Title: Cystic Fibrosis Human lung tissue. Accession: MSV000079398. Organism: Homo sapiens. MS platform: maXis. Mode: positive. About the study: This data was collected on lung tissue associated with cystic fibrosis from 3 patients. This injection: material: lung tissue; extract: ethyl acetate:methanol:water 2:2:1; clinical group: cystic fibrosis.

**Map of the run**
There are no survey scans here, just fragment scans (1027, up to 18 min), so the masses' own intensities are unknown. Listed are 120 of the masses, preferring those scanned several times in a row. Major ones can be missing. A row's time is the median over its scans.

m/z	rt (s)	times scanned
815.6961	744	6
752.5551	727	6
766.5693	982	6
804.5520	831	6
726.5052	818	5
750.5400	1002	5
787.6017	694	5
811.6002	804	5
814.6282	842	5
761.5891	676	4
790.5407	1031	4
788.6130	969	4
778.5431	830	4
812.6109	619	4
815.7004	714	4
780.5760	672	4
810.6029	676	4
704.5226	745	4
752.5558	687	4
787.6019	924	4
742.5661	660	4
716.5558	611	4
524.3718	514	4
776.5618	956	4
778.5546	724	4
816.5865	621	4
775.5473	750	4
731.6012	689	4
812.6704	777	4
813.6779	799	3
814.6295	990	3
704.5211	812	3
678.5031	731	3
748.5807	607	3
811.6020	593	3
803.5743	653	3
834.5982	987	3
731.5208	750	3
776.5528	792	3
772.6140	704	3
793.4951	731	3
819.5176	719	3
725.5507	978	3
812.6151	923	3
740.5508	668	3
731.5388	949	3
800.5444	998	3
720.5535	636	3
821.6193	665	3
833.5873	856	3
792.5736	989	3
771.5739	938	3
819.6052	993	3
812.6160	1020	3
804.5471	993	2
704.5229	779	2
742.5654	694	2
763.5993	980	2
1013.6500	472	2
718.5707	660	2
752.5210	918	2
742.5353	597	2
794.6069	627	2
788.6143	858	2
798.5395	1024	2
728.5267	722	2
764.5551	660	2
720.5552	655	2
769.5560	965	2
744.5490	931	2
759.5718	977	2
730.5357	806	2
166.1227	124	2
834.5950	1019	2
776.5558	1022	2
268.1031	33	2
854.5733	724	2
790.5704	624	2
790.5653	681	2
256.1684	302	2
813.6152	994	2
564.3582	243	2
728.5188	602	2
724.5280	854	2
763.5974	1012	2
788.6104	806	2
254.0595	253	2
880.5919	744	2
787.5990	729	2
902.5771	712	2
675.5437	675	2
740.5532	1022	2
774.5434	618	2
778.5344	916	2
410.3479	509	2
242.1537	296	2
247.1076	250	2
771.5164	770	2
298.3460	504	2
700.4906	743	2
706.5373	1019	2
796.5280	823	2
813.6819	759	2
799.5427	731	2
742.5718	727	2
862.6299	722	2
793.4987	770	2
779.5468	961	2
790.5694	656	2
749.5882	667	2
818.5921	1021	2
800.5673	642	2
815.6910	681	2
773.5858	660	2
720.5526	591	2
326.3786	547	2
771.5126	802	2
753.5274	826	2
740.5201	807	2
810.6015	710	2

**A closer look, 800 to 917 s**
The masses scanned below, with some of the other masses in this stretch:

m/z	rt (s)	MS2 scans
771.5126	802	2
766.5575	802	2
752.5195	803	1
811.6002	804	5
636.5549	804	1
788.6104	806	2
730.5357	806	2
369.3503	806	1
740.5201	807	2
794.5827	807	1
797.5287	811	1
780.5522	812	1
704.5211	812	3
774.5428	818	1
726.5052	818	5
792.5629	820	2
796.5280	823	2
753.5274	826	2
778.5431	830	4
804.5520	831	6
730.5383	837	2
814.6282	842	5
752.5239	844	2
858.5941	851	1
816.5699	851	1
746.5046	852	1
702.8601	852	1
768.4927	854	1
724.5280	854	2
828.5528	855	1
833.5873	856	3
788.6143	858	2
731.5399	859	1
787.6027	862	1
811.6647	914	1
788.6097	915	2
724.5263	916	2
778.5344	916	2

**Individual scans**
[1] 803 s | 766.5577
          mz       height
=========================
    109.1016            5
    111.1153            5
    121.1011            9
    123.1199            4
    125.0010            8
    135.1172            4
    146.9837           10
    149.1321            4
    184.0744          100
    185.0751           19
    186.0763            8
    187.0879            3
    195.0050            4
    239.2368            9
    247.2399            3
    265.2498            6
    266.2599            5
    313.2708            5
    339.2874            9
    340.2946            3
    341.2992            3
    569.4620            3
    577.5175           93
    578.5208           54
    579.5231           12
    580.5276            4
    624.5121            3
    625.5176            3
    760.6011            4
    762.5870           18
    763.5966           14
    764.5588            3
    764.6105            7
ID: Ion formula C40H81NO10P+; adduct and structure open. Confidence 0.95.
Assigned peaks: 109.1016 C8H13+; 121.1011 C9H13+; 239.2368 C16H31O+; 339.2874 C21H39O3+

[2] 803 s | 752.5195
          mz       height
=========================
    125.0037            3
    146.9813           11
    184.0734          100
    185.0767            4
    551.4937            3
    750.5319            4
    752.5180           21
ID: Ion formula C40H76NNaO8P+; adduct and structure open. Confidence 0.96. Class: Glycerophospholipids. This ion alone may not settle the call.

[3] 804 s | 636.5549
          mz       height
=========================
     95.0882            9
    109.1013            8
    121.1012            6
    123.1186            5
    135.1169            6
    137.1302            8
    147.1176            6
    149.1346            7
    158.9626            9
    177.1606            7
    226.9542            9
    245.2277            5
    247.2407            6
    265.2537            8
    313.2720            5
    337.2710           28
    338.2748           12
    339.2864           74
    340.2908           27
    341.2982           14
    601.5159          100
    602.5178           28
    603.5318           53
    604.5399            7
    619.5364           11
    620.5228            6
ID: Ion formula C39H74NO5+; adduct and structure open.

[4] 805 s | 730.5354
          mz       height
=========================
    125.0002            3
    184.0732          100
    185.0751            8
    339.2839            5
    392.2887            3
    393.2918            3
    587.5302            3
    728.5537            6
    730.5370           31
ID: Lipid: PC 32:2 (C40H76NO8P, [M+H]+).

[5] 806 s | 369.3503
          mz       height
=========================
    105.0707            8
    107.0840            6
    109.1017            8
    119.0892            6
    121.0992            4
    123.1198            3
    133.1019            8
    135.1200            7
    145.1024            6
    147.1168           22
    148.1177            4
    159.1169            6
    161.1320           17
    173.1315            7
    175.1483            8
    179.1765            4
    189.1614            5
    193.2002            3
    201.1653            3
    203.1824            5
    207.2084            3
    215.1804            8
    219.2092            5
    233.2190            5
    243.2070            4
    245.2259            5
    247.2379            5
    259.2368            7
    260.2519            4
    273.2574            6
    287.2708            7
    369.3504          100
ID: Ion formula C27H45+; adduct and structure open. Confidence 1.00. Class: Steroids and steroid derivatives.
Assigned peaks: 105.0707 C8H9+; 109.1017 C8H13+; 133.1019 C10H13+; 145.1024 C11H13+; 147.1168 C11H15+; 159.1169 C12H15+; 161.1320 C12H17+; 173.1315 C13H17+; 175.1483 C13H19+; 201.1653 C15H21+; 203.1824 C15H23+; 215.1804 C16H23+; 219.2092 C16H27+; 245.2259 C18H29+; 273.2574 C20H33+ (C7H12 lost); 369.3504 C27H45+ (precursor)

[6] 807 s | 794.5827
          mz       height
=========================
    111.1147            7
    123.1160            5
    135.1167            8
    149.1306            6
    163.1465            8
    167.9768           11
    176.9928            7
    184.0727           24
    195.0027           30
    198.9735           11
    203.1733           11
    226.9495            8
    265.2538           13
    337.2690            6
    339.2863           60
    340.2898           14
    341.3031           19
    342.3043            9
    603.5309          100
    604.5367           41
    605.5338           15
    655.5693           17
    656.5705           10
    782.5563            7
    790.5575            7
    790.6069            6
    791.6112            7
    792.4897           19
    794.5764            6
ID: Tentative composition C42H85NO10P+. Confidence 0.58.
Assigned peaks: 123.1160 C9H15+; 135.1167 C10H15+; 265.2538 C18H33O+; 341.3031 C21H41O3+; 656.5705 C39H79NO4P+

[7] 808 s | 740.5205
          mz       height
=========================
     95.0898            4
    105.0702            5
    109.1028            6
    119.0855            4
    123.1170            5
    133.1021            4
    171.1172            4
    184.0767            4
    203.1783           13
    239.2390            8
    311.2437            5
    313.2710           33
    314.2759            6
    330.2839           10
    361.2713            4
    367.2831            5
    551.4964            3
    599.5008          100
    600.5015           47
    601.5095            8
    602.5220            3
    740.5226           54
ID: Lipid: PE 36:4 (C41H74NO8P, [M+H]+).
Assigned peaks: 105.0702 C8H9+; 109.1028 C8H13+; 123.1170 C9H15+; 133.1021 C10H13+; 203.1783 C15H23+; 239.2390 C16H31O+; 330.2839 C22H36NO+; 361.2713 C23H37O3+; 367.2831 C22H39O4+; 740.5226 C41H75NO8P+ (precursor)

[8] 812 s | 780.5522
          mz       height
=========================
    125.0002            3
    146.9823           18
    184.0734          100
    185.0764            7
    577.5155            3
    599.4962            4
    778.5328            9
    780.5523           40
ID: Ion C44H79NO8P+, likely [M+H]+ of C44H78NO8P; structure open. Confidence 0.95. Class: Glycerophospholipids.

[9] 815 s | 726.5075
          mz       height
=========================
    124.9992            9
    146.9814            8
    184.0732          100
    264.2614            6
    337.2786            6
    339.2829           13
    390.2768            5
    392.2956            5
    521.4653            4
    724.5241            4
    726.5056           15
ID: Ion formula C38H74NNaO8P+; adduct and structure open. Confidence 0.96. Class: Glycerophospholipids. This ion alone may not settle the call.

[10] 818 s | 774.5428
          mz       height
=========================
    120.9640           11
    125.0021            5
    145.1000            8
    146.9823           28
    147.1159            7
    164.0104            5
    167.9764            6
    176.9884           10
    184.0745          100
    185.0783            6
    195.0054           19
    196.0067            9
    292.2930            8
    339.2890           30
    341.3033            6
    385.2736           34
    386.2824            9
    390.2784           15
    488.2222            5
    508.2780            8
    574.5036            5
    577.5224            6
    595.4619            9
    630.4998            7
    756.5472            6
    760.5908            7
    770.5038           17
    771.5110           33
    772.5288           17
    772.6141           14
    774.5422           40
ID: Ion formula C45H77NO7P+; adduct and structure open. Confidence 0.97. Class: Glycerophospholipids.
Assigned peaks: 145.1000 C11H13+; 147.1159 C11H15+; 164.0104 C4H7NO4P+; 195.0054 C5H8O6P+; 339.2890 C21H39O3+; 341.3033 C21H41O3+; 577.5224 C37H69O4+; 630.4998 C39H69NO3P+; 774.5422 C45H77NO7P+ (precursor)

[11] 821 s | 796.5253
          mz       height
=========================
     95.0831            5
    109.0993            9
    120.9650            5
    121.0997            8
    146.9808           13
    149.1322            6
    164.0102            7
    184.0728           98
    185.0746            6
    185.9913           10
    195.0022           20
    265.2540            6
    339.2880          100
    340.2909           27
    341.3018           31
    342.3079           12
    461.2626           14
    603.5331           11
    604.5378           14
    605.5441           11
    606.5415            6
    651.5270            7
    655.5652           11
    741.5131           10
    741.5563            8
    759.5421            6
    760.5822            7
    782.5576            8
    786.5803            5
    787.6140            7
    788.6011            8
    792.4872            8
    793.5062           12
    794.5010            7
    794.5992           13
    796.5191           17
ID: Tentative composition C45H76NNaO7P+. This ion alone may not settle the call. Confidence 0.68.
Assigned peaks: 185.9913 C4H6NNaO4P+; 759.5421 C45H76O7P+ (NNa lost); 796.5191 C45H76NNaO7P+ (precursor)

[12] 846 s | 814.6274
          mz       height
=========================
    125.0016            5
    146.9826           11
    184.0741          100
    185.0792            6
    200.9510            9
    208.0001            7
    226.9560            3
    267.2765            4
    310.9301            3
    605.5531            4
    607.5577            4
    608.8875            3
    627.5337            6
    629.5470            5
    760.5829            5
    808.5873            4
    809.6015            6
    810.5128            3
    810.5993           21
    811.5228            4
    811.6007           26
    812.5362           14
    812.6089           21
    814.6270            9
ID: Ion C46H89NO8P+, likely [M+H]+ of C46H88NO8P; structure open. Confidence 0.90. Class: Glycerophospholipids. A better scan would help confirm this.
Assigned peaks: 208.0001 C5H7NO6P+; 605.5531 C39H73O4+; 629.5470 C41H73O4+; 760.5829 C42H83NO8P+ (C4H6 lost); 814.6270 C46H89NO8P+ (precursor)

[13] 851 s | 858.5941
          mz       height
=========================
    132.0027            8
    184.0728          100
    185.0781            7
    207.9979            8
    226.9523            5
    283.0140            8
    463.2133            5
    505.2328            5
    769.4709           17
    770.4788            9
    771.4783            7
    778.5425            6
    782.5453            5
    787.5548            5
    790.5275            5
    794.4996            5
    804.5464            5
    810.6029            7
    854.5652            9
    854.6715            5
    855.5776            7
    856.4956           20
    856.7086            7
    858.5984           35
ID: Probably PC 42:8, C50H84NO8P, as [M+H]+. Confidence 0.75.
Assigned peaks: 283.0140 C15H8O4P+; 505.2328 C27H38O7P+; 778.5425 C44H77NO8P+ (C6H8 lost); 782.5453 C47H77NO6P+ (C3H8O2 lost); 858.5984 C50H85NO8P+ (precursor)

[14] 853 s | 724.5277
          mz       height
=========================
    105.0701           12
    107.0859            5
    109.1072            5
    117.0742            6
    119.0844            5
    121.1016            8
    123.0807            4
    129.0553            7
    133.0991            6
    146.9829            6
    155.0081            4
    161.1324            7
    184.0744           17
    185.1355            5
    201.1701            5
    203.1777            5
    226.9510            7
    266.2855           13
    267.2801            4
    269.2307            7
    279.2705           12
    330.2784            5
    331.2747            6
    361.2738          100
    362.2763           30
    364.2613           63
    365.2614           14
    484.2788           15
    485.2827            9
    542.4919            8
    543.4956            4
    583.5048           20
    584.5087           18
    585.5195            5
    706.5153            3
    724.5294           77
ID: Ion formula C41H75NO7P+; adduct and structure open. Confidence 0.99. Class: Glycerophospholipids.
Assigned peaks: 105.0701 C8H9+; 107.0859 C8H11+; 119.0844 C9H11+; 121.1016 C9H13+; 129.0553 C6H9O3+; 161.1324 C12H17+; 266.2855 C18H36N+; 279.2705 C19H35O+; 330.2784 C22H36NO+; 361.2738 C23H37O3+; 484.2788 C25H43NO6P+; 584.5087 C38H66NO3+; 724.5294 C41H75NO7P+ (precursor)

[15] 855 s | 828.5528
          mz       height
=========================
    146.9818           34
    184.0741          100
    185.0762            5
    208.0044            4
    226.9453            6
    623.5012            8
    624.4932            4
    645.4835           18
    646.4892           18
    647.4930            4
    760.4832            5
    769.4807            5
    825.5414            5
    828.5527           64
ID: Tentative composition C46H80NNaO8P+. Confidence 0.89. Class: Glycerophospholipids.
Assigned peaks: 769.4807 C43H71NaO8P+ (C3H9N lost); 828.5527 C46H80NNaO8P+ (precursor)

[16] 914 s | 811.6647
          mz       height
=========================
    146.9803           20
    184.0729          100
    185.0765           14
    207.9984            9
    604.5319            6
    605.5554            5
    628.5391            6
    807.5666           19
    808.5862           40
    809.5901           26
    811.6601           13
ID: Ion C47H92N2O6P+, likely [M+H]+ of C47H91N2O6P; structure open.

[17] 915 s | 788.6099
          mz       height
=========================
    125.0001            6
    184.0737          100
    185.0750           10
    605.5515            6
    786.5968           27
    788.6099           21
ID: Ion C44H87NO8P+, likely [M+H]+ of C44H86NO8P; structure open. A better scan would help confirm this. Confidence 0.77.
Assigned peaks: 605.5515 C39H73O4+; 788.6099 C44H87NO8P+ (precursor)

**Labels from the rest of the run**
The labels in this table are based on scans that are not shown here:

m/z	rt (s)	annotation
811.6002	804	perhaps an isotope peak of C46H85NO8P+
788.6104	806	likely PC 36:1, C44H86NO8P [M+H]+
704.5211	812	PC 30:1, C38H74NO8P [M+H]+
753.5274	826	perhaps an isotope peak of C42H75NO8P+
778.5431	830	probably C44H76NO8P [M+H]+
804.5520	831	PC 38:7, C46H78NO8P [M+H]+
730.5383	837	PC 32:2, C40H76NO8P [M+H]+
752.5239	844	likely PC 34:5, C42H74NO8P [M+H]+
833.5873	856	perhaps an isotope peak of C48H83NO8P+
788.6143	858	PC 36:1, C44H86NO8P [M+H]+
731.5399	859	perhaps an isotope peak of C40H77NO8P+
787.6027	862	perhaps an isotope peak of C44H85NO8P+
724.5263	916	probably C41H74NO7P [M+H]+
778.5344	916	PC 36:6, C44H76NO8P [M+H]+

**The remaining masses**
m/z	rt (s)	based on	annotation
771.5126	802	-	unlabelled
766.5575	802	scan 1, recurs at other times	C40H81NO10P+ (perhaps background, or a peak's tail)
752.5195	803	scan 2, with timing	probably [M+Na]+ of the molecule that gives 730.5357 (PC 32:2)
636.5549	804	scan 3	probably C39H74NO5+
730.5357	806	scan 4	PC 32:2, C40H76NO8P [M+H]+
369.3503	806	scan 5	C27H45+
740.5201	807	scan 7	PE 36:4, C41H74NO8P [M+H]+
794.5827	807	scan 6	tentatively C42H85NO10P+
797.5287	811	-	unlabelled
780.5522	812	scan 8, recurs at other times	probably C44H78NO8P [M+H]+ (perhaps background, or a peak's tail)
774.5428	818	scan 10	C45H77NO7P+
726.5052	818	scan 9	probably C38H74NNaO8P+
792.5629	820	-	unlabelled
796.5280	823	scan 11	tentatively C45H76NNaO7P+
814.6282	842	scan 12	probably C46H88NO8P [M+H]+
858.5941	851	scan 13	likely PC 42:8, C50H84NO8P [M+H]+
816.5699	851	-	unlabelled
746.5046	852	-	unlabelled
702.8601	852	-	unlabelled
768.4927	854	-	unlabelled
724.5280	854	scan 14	C41H75NO7P+
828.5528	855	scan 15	tentatively C46H80NNaO8P+
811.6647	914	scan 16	probably C47H91N2O6P [M+H]+
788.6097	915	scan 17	probably C44H86NO8P [M+H]+

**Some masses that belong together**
- At 806 s, 2 masses probably come from one molecule, PC 32:2 (C40H76NO8P): 730.5357 [M+H]+ and 752.5195 [M+Na]+.